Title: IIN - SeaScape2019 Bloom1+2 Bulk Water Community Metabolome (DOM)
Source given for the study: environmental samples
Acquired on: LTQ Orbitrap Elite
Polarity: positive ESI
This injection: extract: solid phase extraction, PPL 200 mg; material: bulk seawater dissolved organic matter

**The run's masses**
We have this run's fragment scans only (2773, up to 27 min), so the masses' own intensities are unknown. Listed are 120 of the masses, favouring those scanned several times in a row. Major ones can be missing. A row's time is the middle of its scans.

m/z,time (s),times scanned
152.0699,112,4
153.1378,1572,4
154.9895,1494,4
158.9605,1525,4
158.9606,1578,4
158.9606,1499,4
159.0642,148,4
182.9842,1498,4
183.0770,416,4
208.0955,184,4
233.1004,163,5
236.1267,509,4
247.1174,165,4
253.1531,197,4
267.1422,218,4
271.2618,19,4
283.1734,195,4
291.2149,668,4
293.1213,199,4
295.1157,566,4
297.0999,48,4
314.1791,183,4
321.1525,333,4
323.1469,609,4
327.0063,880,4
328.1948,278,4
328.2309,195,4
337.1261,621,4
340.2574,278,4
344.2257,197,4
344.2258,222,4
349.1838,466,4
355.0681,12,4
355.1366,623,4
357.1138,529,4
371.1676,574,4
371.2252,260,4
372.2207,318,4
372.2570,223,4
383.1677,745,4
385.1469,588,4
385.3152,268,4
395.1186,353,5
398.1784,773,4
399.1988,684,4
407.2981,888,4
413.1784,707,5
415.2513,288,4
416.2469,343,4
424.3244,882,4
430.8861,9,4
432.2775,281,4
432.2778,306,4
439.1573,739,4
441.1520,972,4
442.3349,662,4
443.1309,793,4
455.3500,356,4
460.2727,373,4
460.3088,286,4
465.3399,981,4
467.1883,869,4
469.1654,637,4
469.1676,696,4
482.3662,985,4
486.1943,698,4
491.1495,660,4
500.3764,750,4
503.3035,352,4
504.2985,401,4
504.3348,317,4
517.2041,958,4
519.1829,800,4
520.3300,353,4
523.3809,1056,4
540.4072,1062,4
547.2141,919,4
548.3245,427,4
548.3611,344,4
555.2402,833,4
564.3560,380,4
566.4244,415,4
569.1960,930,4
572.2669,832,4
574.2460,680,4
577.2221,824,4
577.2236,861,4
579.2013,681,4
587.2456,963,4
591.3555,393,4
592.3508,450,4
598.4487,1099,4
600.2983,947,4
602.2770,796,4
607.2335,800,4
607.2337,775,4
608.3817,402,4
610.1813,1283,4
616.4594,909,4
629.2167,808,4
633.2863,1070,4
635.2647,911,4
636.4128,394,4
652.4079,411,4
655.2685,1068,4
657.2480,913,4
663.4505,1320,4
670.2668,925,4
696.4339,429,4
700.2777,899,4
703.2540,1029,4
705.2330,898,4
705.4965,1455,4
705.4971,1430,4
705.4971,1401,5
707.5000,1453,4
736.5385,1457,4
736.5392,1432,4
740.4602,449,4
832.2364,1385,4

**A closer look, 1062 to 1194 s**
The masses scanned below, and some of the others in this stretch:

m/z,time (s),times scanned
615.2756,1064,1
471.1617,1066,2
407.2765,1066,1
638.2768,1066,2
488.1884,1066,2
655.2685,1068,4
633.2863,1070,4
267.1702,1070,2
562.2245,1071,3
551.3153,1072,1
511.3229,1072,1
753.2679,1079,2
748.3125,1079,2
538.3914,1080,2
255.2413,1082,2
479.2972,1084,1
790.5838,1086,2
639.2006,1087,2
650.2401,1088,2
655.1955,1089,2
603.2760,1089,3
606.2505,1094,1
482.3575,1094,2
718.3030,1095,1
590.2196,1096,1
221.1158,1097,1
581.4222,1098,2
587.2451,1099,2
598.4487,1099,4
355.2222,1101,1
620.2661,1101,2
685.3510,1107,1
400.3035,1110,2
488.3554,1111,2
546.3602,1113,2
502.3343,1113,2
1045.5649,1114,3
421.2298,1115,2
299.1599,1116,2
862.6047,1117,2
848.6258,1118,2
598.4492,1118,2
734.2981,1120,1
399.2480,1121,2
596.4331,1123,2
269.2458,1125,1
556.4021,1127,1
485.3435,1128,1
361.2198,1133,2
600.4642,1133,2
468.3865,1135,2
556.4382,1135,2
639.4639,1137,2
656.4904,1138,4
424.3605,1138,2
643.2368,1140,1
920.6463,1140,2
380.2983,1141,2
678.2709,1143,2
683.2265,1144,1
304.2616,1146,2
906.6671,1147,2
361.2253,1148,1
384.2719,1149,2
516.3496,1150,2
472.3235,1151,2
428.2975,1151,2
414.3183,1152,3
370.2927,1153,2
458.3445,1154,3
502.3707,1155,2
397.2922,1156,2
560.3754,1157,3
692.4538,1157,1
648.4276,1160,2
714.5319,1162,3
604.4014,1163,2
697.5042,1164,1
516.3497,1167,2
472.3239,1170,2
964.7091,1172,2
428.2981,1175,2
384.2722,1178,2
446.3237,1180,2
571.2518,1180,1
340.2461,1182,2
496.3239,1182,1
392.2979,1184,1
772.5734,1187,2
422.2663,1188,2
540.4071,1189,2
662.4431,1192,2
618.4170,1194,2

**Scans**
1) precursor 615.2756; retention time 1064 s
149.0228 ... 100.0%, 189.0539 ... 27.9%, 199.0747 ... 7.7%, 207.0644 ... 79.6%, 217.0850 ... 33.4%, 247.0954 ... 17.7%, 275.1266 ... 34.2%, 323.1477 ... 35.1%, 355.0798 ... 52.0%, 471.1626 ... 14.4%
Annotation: Best ion formula, uncertain: C33H43O11+.
Annotated peaks: m/z 471.1626 C25H27O9+ | m/z 355.0798 C19H15O7+ | m/z 323.1477 C17H23O6+ | m/z 275.1266 C16H19O4+ | m/z 247.0954 C14H15O4+ | m/z 217.0850 C13H13O3+ | m/z 207.0644 C11H11O4+ | m/z 199.0747 C13H11O2+ | m/z 189.0539 C11H9O3+ | m/z 149.0228 C8H5O3+

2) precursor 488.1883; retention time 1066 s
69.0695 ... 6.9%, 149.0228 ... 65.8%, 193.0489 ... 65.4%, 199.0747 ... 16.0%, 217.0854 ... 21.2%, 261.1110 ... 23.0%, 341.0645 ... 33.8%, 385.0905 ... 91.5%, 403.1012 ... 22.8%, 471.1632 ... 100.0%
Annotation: Ion C25H30NO9+, likely [M+NH4]+ of C25H26O9; structure open.
Annotated peaks: m/z 471.1632 C25H27O9+ | m/z 403.1012 C20H19O9+ | m/z 385.0905 C20H17O8+ | m/z 341.0645 C18H13O7+ | m/z 261.1110 C15H17O4+ | m/z 217.0854 C13H13O3+ | m/z 199.0747 C13H11O2+ | m/z 193.0489 C10H9O4+ | m/z 149.0228 C8H5O3+ | m/z 69.0695 C5H9+

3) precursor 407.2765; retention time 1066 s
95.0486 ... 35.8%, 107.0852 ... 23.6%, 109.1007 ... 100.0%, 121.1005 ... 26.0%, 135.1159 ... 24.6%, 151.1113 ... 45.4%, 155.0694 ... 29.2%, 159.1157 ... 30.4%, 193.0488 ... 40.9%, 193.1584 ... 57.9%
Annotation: The ion is C24H39O5+.
Annotated peaks: m/z 193.1584 C13H21O+ | m/z 193.0488 C10H9O4+ | m/z 159.1157 C12H15+ | m/z 155.0694 C8H11O3+ | m/z 151.1113 C10H15O+ | m/z 135.1159 C10H15+ | m/z 121.1005 C9H13+ | m/z 109.1007 C8H13+ | m/z 107.0852 C8H11+ | m/z 95.0486 C6H7O+

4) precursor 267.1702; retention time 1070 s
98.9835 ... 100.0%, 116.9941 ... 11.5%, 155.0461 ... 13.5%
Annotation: Best structure, with high confidence: Tributyl phosphate, CCCCOP(=O)(OCCCC)OCCCC (C12H27O4P, [M+H]+). Likely class: Organic phosphoric acids and derivatives.
Annotated peaks: m/z 155.0461 C4H12O4P+ | m/z 98.9835 H4O4P+
Structure candidates for C12H27O4P [M+H]+, most likely first: Tributyl phosphate, CCCCOP(=O)(OCCCC)OCCCC (90%) | other (10%)

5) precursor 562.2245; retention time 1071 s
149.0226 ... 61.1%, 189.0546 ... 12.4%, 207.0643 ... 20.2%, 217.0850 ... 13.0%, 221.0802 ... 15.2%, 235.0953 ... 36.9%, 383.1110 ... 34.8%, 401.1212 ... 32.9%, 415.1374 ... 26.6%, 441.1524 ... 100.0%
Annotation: Ion C28H36NO11+, likely [M+NH4]+ of C28H32O11; structure open.
Annotated peaks: m/z 441.1524 C24H25O8+ | m/z 415.1374 C22H23O8+ | m/z 401.1212 C21H21O8+ | m/z 383.1110 C21H19O7+ | m/z 235.0953 C13H15O4+ | m/z 221.0802 C12H13O4+ | m/z 217.0850 C13H13O3+ | m/z 207.0643 C11H11O4+ | m/z 189.0546 C11H9O3+ | m/z 149.0226 C8H5O3+

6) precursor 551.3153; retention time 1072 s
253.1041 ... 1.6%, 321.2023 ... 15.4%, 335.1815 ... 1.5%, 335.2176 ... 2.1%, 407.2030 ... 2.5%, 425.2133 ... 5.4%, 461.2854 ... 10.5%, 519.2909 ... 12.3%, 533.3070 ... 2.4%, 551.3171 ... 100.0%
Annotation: Ion C28H48NaO9+, likely [M+Na]+ of C28H48O9; structure open.
Annotated peaks: m/z 551.3171 C28H48NaO9+ precursor | m/z 533.3070 C28H46NaO8+ | m/z 519.2909 C27H44NaO8+ | m/z 461.2854 C25H42NaO6+ | m/z 425.2133 C20H34NaO8+ | m/z 407.2030 C20H32NaO7+ | m/z 335.2176 C18H32NaO4+ | m/z 335.1815 C17H28NaO5+ | m/z 321.2023 C17H30NaO4+ | m/z 253.1041 C11H18NaO5+

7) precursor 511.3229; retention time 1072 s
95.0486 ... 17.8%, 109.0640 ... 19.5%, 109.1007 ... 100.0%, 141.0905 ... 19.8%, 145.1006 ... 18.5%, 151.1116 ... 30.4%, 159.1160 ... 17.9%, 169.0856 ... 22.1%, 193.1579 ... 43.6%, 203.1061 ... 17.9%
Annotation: Ion C28H47O8+, likely [M+H]+ of C28H46O8; structure open.
Annotated peaks: m/z 203.1061 C13H15O2+ | m/z 193.1579 C13H21O+ | m/z 169.0856 C9H13O3+ | m/z 159.1160 C12H15+ | m/z 151.1116 C10H15O+ | m/z 145.1006 C11H13+ | m/z 141.0905 C8H13O2+ | m/z 109.1007 C8H13+ | m/z 109.0640 C7H9O+ | m/z 95.0486 C6H7O+

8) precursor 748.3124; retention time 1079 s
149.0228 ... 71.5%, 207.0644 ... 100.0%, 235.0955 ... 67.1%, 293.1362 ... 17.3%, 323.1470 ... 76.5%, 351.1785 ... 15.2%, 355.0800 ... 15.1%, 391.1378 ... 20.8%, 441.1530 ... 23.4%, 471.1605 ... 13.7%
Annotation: Ion C37H50NO15+, likely [M+NH4]+ of C37H46O15; structure open.
Annotated peaks: m/z 441.1530 C24H25O8+ | m/z 391.1378 C20H23O8+ | m/z 355.0800 C19H15O7+ | m/z 351.1785 C19H27O6+ | m/z 323.1470 C17H23O6+ | m/z 235.0955 C13H15O4+ | m/z 207.0644 C11H11O4+ | m/z 149.0228 C8H5O3+

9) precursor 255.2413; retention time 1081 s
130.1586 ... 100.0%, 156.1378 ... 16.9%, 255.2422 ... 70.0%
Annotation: Ion C15H31N2O+, likely [M+H]+ of C15H30N2O; structure open. Likely class: Organic carbonic acids and derivatives.
Annotated peaks: m/z 255.2422 C15H31N2O+ precursor | m/z 156.1378 C9H18NO+ | m/z 130.1586 C8H20N+
Structure candidates for C15H30N2O [M+H]+, most likely first: 1,1-dibutyl-3-cyclohexylurea, CCCCN(CCCC)C(=O)NC1CCCCC1 (32%) | 3-cyclohexyl-1,1-bis(2-methylpropyl)urea, CC(C)CN(CC(C)C)C(=O)NC1CCCCC1 (17%) | other (51%)

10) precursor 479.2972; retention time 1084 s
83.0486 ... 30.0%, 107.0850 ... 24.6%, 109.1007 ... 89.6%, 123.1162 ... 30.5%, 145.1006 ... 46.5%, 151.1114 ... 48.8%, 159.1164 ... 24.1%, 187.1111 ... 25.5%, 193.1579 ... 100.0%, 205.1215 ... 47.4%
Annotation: The ion is C27H43O7+.
Annotated peaks: m/z 205.1215 C13H17O2+ | m/z 193.1579 C13H21O+ | m/z 187.1111 C13H15O+ | m/z 159.1164 C12H15+ | m/z 151.1114 C10H15O+ | m/z 145.1006 C11H13+ | m/z 123.1162 C9H15+ | m/z 109.1007 C8H13+ | m/z 107.0850 C8H11+ | m/z 83.0486 C5H7O+

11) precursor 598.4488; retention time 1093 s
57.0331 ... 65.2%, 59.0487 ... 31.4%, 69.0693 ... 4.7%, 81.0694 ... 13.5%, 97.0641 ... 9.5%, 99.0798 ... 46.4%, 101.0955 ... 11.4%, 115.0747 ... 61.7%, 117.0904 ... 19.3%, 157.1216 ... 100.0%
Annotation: Ion C30H64NO10+, likely [M+NH4]+ of C30H60O10; structure open. Likely class: Organooxygen compounds.
Annotated peaks: m/z 157.1216 C9H17O2+ | m/z 117.0904 C6H13O2+ | m/z 115.0747 C6H11O2+ | m/z 101.0955 C6H13O+ | m/z 99.0798 C6H11O+ | m/z 97.0641 C6H9O+ | m/z 81.0694 C6H9+ | m/z 69.0693 C5H9+ | m/z 59.0487 C3H7O+ | m/z 57.0331 C3H5O+
Structure candidates for C30H60O10 [M+NH4]+, most likely first: C=CCOCC(C)OCC(C)OCC(C)OCC(C)OCC(C)OCC(C)OCC(C)OCC(C)OCC(C)O (in silico) (18%) | C=CCOC(C)COC(C)COC(C)COC(C)COC(C)COC(C)COC(C)COC(C)COC(C)CO (in silico) (5%) | other (77%)

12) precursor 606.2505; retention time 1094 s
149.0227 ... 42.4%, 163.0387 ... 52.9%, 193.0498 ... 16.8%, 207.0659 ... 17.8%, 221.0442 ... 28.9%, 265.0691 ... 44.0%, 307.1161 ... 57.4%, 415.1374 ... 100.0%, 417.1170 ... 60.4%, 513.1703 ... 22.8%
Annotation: Best ion formula, uncertain: C30H40NO12+. This scan alone may not settle the call.
Annotated peaks: m/z 417.1170 C21H21O9+ | m/z 415.1374 C22H23O8+ | m/z 307.1161 C16H19O6+ | m/z 265.0691 C13H13O6+ | m/z 221.0442 C11H9O5+ | m/z 193.0498 C10H9O4+ | m/z 163.0387 C9H7O3+ | m/z 149.0227 C8H5O3+

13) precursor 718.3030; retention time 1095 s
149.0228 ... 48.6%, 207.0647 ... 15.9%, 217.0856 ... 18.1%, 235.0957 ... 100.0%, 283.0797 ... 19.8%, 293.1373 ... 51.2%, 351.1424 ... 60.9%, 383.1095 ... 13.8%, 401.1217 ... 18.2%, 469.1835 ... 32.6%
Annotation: Best ion formula, uncertain: C36H48NO14+.
Annotated peaks: m/z 469.1835 C26H29O8+ | m/z 401.1217 C21H21O8+ | m/z 351.1424 C18H23O7+ | m/z 293.1373 C16H21O5+ | m/z 283.0797 C13H15O7+ | m/z 235.0957 C13H15O4+ | m/z 217.0856 C13H13O3+ | m/z 207.0647 C11H11O4+ | m/z 149.0228 C8H5O3+

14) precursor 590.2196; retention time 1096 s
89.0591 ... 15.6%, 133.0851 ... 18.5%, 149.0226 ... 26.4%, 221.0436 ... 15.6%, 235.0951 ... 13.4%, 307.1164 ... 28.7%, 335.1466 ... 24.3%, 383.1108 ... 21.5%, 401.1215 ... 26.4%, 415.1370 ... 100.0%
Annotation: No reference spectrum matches. Tentative formulas, best first: C29H36NO12+ 0.82. Under C29H36NO12+: fragments: 415.1370 C22H23O8+, 401.1215 C21H21O8+, 383.1108 C21H19O7+, 335.1466 C18H23O6+, 307.1164 C16H19O6+, 235.0951 C13H15O4+, 221.0436 C11H9O5+, 149.0226 C8H5O3+, 133.0851 C6H13O3+, 89.0591 C4H9O2+.

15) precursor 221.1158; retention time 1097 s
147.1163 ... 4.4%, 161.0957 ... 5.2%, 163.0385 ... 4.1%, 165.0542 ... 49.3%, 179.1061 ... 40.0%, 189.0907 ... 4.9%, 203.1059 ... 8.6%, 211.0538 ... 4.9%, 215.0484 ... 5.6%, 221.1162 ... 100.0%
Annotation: The ion is C13H17O3+.
Annotated peaks: m/z 221.1162 C13H17O3+ precursor | m/z 203.1059 C13H15O2+ | m/z 189.0907 C12H13O2+ | m/z 179.1061 C11H15O2+ | m/z 165.0542 C9H9O3+ | m/z 163.0385 C9H7O3+ | m/z 161.0957 C11H13O+ | m/z 147.1163 C11H15+

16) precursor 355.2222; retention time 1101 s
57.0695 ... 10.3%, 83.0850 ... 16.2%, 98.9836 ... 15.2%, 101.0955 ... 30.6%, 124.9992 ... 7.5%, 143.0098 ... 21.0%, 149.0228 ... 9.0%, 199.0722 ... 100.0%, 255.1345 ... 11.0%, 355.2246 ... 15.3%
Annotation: Ion C16H36O6P+, likely [M+H]+ of C16H35O6P; structure open. Likely class: Organic phosphoric acids and derivatives.
Annotated peaks: m/z 355.2246 C16H36O6P+ precursor | m/z 255.1345 C10H24O5P+ | m/z 199.0722 C6H16O5P+ | m/z 143.0098 C2H8O5P+ | m/z 124.9992 C2H6O4P+ | m/z 101.0955 C6H13O+ | m/z 98.9836 H4O4P+ | m/z 83.0850 C6H11+ | m/z 57.0695 C4H9+
Structure candidates for C16H35O6P [M+H]+, most likely first: CCCCOCCOP(=O)(OCCCC)OCCOCCCC (in silico) (22%) | other (78%)

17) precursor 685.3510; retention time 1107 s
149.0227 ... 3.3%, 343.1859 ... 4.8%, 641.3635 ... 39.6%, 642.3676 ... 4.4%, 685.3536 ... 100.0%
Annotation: Ion C36H54NaO11+, likely [M+Na]+ of C36H54O11; structure open.
Annotated peaks: m/z 685.3536 C36H54NaO11+ precursor | m/z 641.3635 C35H54NaO9+ | m/z 343.1859 C19H28NaO4+ | m/z 149.0227 C8H5O3+

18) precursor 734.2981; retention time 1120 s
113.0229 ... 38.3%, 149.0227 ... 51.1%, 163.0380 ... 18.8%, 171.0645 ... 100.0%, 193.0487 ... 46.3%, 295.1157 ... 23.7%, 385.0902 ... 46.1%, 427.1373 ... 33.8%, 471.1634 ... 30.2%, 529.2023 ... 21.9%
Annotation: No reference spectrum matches. No formula scored well. Low-mass fragments fit 113.0229 C5H5O3+.

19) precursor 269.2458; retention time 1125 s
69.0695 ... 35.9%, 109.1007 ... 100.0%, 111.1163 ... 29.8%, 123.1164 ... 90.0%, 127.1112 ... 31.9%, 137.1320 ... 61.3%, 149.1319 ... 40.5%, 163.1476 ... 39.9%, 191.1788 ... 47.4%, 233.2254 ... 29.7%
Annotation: Ion C17H33O2+, likely [M+H]+ of C17H32O2; structure open.
Annotated peaks: m/z 233.2254 C17H29+ | m/z 191.1788 C14H23+ | m/z 137.1320 C10H17+ | m/z 127.1112 C8H15O+ | m/z 123.1164 C9H15+ | m/z 111.1163 C8H15+ | m/z 109.1007 C8H13+ | m/z 69.0695 C5H9+
Structure candidates for C17H32O2 [M+H]+, most likely first: CC(O)CC1C(C)(O)CCC2C(C)(C)CCCC21C (12%) | CC1CC(C)(C)C2CCC(C)(O)C(CCO)C2(C)C1 (3%) | other (85%)

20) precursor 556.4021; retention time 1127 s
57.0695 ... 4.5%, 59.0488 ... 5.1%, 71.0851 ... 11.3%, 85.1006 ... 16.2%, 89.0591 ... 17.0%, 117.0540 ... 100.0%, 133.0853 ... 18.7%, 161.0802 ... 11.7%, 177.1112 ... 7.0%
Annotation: [M+NH4]+ of C27H54O10; a weak lead is CCCCCCCCCCOCCOCCOCCOCCOCCOCCOCCOCC(=O)OC or something close to it. Likely class: Carboxylic acids and derivatives.
Annotated peaks: m/z 177.1112 C8H17O4+ | m/z 161.0802 C7H13O4+ | m/z 133.0853 C6H13O3+ | m/z 117.0540 C5H9O3+ | m/z 89.0591 C4H9O2+ | m/z 85.1006 C6H13+ | m/z 71.0851 C5H11+ | m/z 59.0488 C3H7O+ | m/z 57.0695 C4H9+

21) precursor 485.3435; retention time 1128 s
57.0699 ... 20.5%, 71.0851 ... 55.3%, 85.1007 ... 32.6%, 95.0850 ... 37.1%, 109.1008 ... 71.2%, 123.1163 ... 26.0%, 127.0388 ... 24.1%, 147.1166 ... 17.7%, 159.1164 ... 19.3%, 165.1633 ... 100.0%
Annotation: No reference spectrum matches. Tentative formulas, best first: C27H49O7+ 0.56. If right, neutral C27H48O7, [M+H]+. Under C27H49O7+: assigned ions: 165.1633 C12H21+, 159.1164 C12H15+, 147.1166 C11H15+, 127.0388 C6H7O3+, 123.1163 C9H15+, 109.1008 C8H13+, 95.0850 C7H11+, 85.1007 C6H13+, 71.0851 C5H11+, 57.0699 C4H9+.

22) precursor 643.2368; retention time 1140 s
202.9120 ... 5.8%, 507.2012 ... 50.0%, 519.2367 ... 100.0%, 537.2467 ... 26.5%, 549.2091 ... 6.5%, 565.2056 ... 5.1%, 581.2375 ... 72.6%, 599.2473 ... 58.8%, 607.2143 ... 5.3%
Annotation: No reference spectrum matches. Tentative formulas, best first: C33H39O13+ 0.64; C34H35N4O9+ 0.27. If right, neutral C33H38O13, [M+H]+. Under C33H39O13+: assigned ions: 607.2143 C33H35O11+, 599.2473 C32H39O11+, 581.2375 C32H37O10+, 565.2056 C31H33O10+, 549.2091 C31H33O9+, 537.2467 C31H37O8+, 519.2367 C31H35O7+, 507.2012 C29H31O8+. Neutral losses: CO2 to 599.2473.

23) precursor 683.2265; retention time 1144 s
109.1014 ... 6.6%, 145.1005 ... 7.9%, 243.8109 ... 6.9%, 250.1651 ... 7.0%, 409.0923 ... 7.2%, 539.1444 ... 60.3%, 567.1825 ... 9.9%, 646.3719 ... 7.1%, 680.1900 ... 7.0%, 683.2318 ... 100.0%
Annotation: The ion is C33H40NaO14+. Another ion of the same compound would help confirm this.

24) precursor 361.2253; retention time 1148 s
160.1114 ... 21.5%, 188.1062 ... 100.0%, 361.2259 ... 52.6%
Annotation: Ion C24H29N2O+, likely [M+H]+ of C24H28N2O; structure open.
Annotated peaks: m/z 361.2259 C24H29N2O+ precursor | m/z 188.1062 C12H14NO+ | m/z 160.1114 C11H14N+
Structure candidates for C24H28N2O [M+H]+, most likely first: CN1C(=CC2C(=O)C(C)(C)c3ccccc3N2C)C(C)(C)c2ccccc21 (26%) | CN1C2=CC3(OC2C(C)(C)c2ccccc21)N(C)c1ccccc1C3(C)C (11%) | CN(C)c1ccc(C=C2CCCC(=Cc3ccc(N(C)C)cc3)C2=O)cc1 (5%) | other (58%)

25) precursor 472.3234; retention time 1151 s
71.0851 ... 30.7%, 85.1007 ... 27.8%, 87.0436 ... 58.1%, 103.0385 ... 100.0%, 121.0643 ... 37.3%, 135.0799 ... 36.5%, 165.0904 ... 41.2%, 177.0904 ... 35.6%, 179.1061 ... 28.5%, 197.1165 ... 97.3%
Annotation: [M+NH4]+ of C25H42O7; a weak lead is CCCCCCCCCc1ccc(OCCOCCOCCOCCOCC(=O)O)cc1 or something close to it.
Annotated peaks: m/z 197.1165 C11H17O3+ | m/z 179.1061 C11H15O2+ | m/z 177.0904 C11H13O2+ | m/z 165.0904 C10H13O2+ | m/z 135.0799 C9H11O+ | m/z 121.0643 C8H9O+ | m/z 103.0385 C4H7O3+ | m/z 87.0436 C4H7O2+ | m/z 85.1007 C6H13+ | m/z 71.0851 C5H11+
Structure candidates for C25H42O7 [M+NH4]+, most likely first: CCCCCCCCCc1ccc(OCCOCCOCCOCCOCC(=O)O)cc1 (21%) | CCC(C)CCC(CC)c1ccc(OCCOCCOCCOCCOCC(=O)O)cc1 (9%) | CCCCCCC(C)(C)c1ccc(OCCOCCOCCOCCOCC(=O)O)cc1 (in silico) (5%) | other (65%)

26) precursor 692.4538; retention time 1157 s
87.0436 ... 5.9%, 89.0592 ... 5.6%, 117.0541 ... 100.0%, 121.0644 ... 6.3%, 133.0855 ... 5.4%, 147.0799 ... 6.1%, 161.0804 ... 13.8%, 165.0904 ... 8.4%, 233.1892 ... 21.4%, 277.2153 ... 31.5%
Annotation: Ion C35H66NO12+, likely [M+NH4]+ of C35H62O12; structure open. Likely class: Benzene and substituted derivatives.
Annotated peaks: m/z 277.2153 C18H29O2+ | m/z 233.1892 C16H25O+ | m/z 165.0904 C10H13O2+ | m/z 161.0804 C7H13O4+ | m/z 147.0799 C10H11O+ | m/z 133.0855 C6H13O3+ | m/z 121.0644 C8H9O+ | m/z 117.0541 C5H9O3+ | m/z 89.0592 C4H9O2+ | m/z 87.0436 C4H7O2+
Structure candidates for C35H62O12 [M+NH4]+, most likely first: COC(=O)COCCOCCOCCOCCOCCOCCOCCOCCOCCOc1ccc(C(C)(C)CC(C)(C)C)cc1 (in silico) (20%) | CCCCCCCCc1ccc(OCCOCCOCCOCCOCCOCCOCCOCCOCCOCC(=O)OC)cc1 (6%) | other (74%)

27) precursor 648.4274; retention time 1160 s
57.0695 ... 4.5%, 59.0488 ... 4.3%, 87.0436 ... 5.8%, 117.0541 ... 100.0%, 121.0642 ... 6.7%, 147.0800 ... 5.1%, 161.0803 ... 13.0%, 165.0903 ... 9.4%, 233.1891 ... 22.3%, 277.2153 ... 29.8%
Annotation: Ion C33H62NO11+, likely [M+NH4]+ of C33H58O11; structure open. Likely class: Benzene and substituted derivatives.
Annotated peaks: m/z 277.2153 C18H29O2+ | m/z 233.1891 C16H25O+ | m/z 165.0903 C10H13O2+ | m/z 161.0803 C7H13O4+ | m/z 147.0800 C10H11O+ | m/z 121.0642 C8H9O+ | m/z 117.0541 C5H9O3+ | m/z 87.0436 C4H7O2+ | m/z 59.0488 C3H7O+ | m/z 57.0695 C4H9+
Structure candidates for C33H58O11 [M+NH4]+, most likely first: COC(=O)COCCOCCOCCOCCOCCOCCOCCOCCOc1ccc(C(C)(C)CC(C)(C)C)cc1 (in silico) (19%) | CCCCCCCCc1ccc(OCCOCCOCCOCCOCCOCCOCCOCCOCC(=O)OC)cc1 (4%) | other (77%)

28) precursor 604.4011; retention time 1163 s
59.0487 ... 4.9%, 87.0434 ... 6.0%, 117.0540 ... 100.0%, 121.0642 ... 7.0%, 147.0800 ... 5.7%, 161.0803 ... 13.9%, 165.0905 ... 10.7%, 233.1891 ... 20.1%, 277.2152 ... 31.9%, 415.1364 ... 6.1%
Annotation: Ion C31H58NO10+, likely [M+NH4]+ of C31H54O10; structure open. Likely class: Benzene and substituted derivatives.
Annotated peaks: m/z 277.2152 C18H29O2+ | m/z 233.1891 C16H25O+ | m/z 165.0905 C10H13O2+ | m/z 161.0803 C7H13O4+ | m/z 147.0800 C10H11O+ | m/z 121.0642 C8H9O+ | m/z 117.0540 C5H9O3+ | m/z 87.0434 C4H7O2+ | m/z 59.0487 C3H7O+
Structure candidates for C31H54O10 [M+NH4]+, most likely first: COC(=O)COCCOCCOCCOCCOCCOCCOCCOc1ccc(C(C)(C)CC(C)(C)C)cc1 (in silico) (17%) | CCCCCCCCc1ccc(OCCOCCOCCOCCOCCOCCOCCOCC(=O)OC)cc1 (10%) | other (73%)

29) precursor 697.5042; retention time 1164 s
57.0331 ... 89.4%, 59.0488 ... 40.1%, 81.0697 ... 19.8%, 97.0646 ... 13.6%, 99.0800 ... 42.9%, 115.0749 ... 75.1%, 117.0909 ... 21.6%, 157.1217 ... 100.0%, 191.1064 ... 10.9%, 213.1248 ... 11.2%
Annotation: Best ion formula, uncertain: C36H73O12+.
Annotated peaks: m/z 191.1064 C12H15O2+ | m/z 157.1217 C9H17O2+ | m/z 117.0909 C6H13O2+ | m/z 115.0749 C6H11O2+ | m/z 99.0800 C6H11O+ | m/z 97.0646 C6H9O+ | m/z 81.0697 C6H9+ | m/z 59.0488 C3H7O+ | m/z 57.0331 C3H5O+
Structure candidates, most likely first: PPG (12), CC(O)COC(C)COC(C)COC(C)COC(C)COC(C)COC(C)COC(C)COC(C)COC(C)COC(C)COC(C)CO as [M+H-H2O]+ (11%) | C=CCOCC(C)OCC(C)OCC(C)OCC(C)OCC(C)OCC(C)OCC(C)OCC(C)OCC(C)OCC(C)OCC(C)O as [M+H]+ (in silico) (6%) | C=CCOC(C)COC(C)COC(C)COC(C)COC(C)COC(C)COC(C)COC(C)COC(C)COC(C)COC(C)CO as [M+H]+ (in silico) (5%) | C=CCOCC(C)OCC(C)OCC(C)OCC(C)OCC(C)O as [2M+H]+ (5%) | other (73%)

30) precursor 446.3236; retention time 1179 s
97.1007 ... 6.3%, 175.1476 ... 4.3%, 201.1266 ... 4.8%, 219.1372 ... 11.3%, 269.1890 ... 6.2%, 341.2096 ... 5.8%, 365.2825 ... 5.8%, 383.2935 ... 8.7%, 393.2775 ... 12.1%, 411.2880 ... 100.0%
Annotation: The ion is C27H44NO4+.
Annotated peaks: m/z 411.2880 C27H39O3+ | m/z 393.2775 C27H37O2+ | m/z 383.2935 C26H39O2+ | m/z 365.2825 C26H37O+ | m/z 269.1890 C19H25O+ | m/z 219.1372 C14H19O2+ | m/z 201.1266 C14H17O+ | m/z 175.1476 C13H19+ | m/z 97.1007 C7H13+

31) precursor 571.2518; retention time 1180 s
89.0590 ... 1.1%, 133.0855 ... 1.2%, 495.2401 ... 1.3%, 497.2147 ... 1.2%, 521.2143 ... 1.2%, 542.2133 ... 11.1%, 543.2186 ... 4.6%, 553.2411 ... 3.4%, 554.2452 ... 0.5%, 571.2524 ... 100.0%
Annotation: Ion C32H35N4O6+, likely [M+H]+ of C32H34N4O6; structure open. Likely class: Tetrapyrroles and derivatives.
Annotated peaks: m/z 571.2524 C32H35N4O6+ precursor | m/z 553.2411 C32H33N4O5+ | m/z 542.2133 C30H30N4O6+•

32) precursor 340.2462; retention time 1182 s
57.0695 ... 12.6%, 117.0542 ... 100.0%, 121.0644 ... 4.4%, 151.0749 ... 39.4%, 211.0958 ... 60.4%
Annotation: The ion is C19H34NO4+. Likely class: Benzene and substituted derivatives.
Annotated peaks: m/z 211.0958 C11H15O4+ | m/z 151.0749 C9H11O2+ | m/z 121.0644 C8H9O+ | m/z 117.0542 C5H9O3+ | m/z 57.0695 C4H9+

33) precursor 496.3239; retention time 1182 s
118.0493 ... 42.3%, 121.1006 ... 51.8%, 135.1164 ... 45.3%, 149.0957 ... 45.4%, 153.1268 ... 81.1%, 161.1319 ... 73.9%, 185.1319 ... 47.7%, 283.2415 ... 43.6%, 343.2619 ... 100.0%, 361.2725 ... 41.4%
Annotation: The ion is C27H46NO7+.
Annotated peaks: m/z 361.2725 C23H37O3+ | m/z 343.2619 C23H35O2+ | m/z 283.2415 C21H31+ | m/z 185.1319 C14H17+ | m/z 161.1319 C12H17+ | m/z 153.1268 C10H17O+ | m/z 149.0957 C10H13O+ | m/z 135.1164 C10H15+ | m/z 121.1006 C9H13+ | m/z 118.0493 C4H8NO3+

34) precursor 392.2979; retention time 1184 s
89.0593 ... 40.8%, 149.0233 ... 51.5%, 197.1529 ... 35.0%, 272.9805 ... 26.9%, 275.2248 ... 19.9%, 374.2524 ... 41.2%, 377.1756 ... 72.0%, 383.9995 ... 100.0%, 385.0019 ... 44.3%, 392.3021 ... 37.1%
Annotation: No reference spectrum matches. No formula scored well. Low-mass fragments fit 89.0593 C4H9O2+.

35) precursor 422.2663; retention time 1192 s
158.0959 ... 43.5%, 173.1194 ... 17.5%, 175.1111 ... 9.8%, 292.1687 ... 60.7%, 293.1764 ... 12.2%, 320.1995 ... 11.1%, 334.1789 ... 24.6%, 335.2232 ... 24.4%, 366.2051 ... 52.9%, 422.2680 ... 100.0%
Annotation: Ion C27H36NO3+, likely [M+H]+ of C27H35NO3; structure open.
Annotated peaks: m/z 422.2680 C27H36NO3+ precursor | m/z 366.2051 C23H28NO3+ | m/z 335.2232 C23H29NO+• | m/z 334.1789 C22H24NO2+ | m/z 320.1995 C22H26NO+ | m/z 293.1764 C20H23NO+• | m/z 292.1687 C20H22NO+ | m/z 175.1111 C12H15O+ | m/z 173.1194 C12H15N+• | m/z 158.0959 C11H12N+

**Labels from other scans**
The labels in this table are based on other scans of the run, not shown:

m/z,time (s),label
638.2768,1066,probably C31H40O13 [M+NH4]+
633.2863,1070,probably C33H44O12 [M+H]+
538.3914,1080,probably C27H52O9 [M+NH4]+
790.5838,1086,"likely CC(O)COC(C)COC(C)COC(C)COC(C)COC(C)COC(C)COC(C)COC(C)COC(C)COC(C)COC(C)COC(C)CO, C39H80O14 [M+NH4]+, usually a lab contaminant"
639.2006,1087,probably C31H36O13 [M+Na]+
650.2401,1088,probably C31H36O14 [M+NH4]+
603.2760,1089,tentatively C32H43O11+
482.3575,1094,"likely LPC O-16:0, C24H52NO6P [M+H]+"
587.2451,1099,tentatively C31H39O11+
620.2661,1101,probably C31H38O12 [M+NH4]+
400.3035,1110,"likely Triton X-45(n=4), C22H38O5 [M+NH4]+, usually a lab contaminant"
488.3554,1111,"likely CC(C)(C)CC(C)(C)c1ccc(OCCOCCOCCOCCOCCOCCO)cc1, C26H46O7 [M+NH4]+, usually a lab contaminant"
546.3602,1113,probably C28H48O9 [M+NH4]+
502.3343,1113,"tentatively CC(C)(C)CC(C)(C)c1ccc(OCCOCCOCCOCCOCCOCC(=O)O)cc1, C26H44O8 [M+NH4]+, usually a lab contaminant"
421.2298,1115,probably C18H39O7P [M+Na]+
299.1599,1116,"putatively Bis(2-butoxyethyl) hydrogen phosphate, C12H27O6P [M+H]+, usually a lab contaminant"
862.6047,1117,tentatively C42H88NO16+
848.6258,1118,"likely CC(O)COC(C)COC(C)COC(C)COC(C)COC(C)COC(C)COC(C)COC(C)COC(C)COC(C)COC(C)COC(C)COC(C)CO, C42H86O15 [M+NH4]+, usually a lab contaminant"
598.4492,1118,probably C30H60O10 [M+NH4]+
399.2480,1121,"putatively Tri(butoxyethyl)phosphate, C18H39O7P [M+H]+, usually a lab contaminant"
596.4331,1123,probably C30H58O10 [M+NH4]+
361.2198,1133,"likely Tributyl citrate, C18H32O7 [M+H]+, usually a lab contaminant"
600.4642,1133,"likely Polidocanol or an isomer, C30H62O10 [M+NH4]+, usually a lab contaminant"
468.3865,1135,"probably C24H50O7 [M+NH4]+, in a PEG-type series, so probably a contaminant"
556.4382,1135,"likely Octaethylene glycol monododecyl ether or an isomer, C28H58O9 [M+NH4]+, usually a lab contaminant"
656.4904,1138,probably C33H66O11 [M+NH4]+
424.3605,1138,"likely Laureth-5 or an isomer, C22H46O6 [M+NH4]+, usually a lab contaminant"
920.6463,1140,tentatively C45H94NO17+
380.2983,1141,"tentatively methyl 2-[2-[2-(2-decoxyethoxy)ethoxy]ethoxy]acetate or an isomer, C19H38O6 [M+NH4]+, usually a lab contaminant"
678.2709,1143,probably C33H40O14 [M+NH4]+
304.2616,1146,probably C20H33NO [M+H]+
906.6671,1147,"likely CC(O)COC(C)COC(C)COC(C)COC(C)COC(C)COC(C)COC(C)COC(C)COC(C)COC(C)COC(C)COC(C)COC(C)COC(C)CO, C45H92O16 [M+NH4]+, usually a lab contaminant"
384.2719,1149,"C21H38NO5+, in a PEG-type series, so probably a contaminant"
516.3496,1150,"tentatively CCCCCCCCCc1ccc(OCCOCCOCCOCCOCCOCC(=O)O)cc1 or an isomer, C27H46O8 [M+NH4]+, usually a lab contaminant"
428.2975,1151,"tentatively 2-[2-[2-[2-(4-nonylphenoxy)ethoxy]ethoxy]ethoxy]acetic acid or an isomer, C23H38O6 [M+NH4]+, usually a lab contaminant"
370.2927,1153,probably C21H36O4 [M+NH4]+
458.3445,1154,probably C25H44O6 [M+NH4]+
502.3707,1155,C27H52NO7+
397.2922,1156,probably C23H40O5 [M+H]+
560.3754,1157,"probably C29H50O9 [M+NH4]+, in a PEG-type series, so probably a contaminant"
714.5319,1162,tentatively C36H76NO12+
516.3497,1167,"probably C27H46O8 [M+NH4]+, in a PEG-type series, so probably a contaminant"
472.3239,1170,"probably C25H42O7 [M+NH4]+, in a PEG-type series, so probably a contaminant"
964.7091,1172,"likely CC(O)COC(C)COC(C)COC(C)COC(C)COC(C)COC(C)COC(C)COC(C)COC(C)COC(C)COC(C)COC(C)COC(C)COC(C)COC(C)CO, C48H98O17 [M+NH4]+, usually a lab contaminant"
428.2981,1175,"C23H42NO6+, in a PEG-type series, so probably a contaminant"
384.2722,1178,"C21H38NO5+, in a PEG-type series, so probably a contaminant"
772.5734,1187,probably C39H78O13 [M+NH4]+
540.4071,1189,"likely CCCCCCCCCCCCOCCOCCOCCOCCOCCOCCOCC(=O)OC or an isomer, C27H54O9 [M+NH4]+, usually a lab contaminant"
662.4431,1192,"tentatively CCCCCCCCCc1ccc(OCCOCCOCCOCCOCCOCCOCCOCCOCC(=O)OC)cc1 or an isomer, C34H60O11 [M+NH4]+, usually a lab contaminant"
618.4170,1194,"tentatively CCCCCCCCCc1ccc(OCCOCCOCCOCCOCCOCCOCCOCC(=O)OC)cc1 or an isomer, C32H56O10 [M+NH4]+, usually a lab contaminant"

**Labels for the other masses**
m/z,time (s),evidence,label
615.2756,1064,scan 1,tentatively C33H43O11+
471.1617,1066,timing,probably [M+H]+ of the molecule that gives 488.1884 (C25H26O9)
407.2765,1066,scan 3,C24H39O5+
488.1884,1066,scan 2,probably C25H26O9 [M+NH4]+
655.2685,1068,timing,probably [M+Na]+ of the molecule that gives 633.2863 (C33H44O12)
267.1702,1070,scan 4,"Tributyl phosphate, C12H27O4P [M+H]+, usually a lab contaminant"
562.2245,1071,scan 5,probably C28H32O11 [M+NH4]+
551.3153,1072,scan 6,probably C28H48O9 [M+Na]+
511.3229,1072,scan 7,probably C28H46O8 [M+H]+
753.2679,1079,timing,probably [M+Na]+ of the molecule that gives 748.3125 (C37H46O15)
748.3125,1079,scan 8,probably C37H46O15 [M+NH4]+
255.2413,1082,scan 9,probably C15H30N2O [M+H]+
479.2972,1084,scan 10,C27H43O7+
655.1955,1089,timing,probably [M+Na]+ of the molecule that gives 650.2401 (C31H36O14)
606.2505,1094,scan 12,tentatively C30H40NO12+
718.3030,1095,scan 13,tentatively C36H48NO14+
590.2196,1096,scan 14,unlabelled
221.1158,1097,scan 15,C13H17O3+
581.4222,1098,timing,probably [M+H]+ of the molecule that gives 598.4487 (C30H60O10)
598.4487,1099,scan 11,probably C30H60O10 [M+NH4]+
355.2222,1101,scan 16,probably C16H35O6P [M+H]+
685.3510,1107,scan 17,probably C36H54O11 [M+Na]+
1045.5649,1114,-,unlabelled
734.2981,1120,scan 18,unlabelled
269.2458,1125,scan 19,probably C17H32O2 [M+H]+
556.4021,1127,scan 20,"tentatively CCCCCCCCCCOCCOCCOCCOCCOCCOCCOCCOCC(=O)OC or an isomer, C27H54O10 [M+NH4]+, usually a lab contaminant"
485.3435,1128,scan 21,unlabelled
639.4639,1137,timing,probably [M+H]+ of the molecule that gives 656.4904 (C33H66O11)
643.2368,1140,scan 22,unlabelled
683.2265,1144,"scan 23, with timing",probably [M+Na]+ of the molecule that gives 678.2709 (C33H40O14)
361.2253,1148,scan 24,probably C24H28N2O [M+H]+
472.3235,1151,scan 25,"tentatively CCCCCCCCCc1ccc(OCCOCCOCCOCCOCC(=O)O)cc1 or an isomer, C25H42O7 [M+NH4]+, usually a lab contaminant"
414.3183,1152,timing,probably [M+NH4]+ of the molecule that gives 397.2922 (C23H40O5)
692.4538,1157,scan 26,"probably C35H62O12 [M+NH4]+, in a PEG-type series, so probably a contaminant"
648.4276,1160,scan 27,"probably C33H58O11 [M+NH4]+, in a PEG-type series, so probably a contaminant"
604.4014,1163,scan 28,"probably C31H54O10 [M+NH4]+, in a PEG-type series, so probably a contaminant"
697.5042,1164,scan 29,tentatively C36H73O12+
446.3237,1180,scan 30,C27H44NO4+
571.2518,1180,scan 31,probably C32H34N4O6 [M+H]+
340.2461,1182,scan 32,"C19H34NO4+, in a PEG-type series, so probably a contaminant"
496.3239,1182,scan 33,C27H46NO7+
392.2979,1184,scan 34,unlabelled
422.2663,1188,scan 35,probably C27H35NO3 [M+H]+

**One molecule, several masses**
- At 1066 s, 2 masses probably come from one molecule, C25H26O9: 488.1884 [M+NH4]+ and 471.1617 [M+H]+.
- At 1070 s, 2 masses probably come from one molecule, C33H44O12: 633.2863 [M+H]+ and 655.2685 [M+Na]+.
- At 1079 s, 2 masses probably come from one molecule, C37H46O15: 748.3125 [M+NH4]+ and 753.2679 [M+Na]+.
- At 1088 s, 2 masses probably come from one molecule, C31H36O14: 650.2401 [M+NH4]+ and 655.1955 [M+Na]+.
- At 1099 s, 2 masses probably come from one molecule, C30H60O10: 598.4487 [M+NH4]+ and 581.4222 [M+H]+.
- At 1138 s, 2 masses probably come from one molecule, C33H66O11: 656.4904 [M+NH4]+ and 639.4639 [M+H]+.
- At 1143 s, 2 masses probably come from one molecule, C33H40O14: 678.2709 [M+NH4]+ and 683.2265 [M+Na]+.
- At 1156 s, 2 masses probably come from one molecule, C23H40O5: 397.2922 [M+H]+ and 414.3183 [M+NH4]+.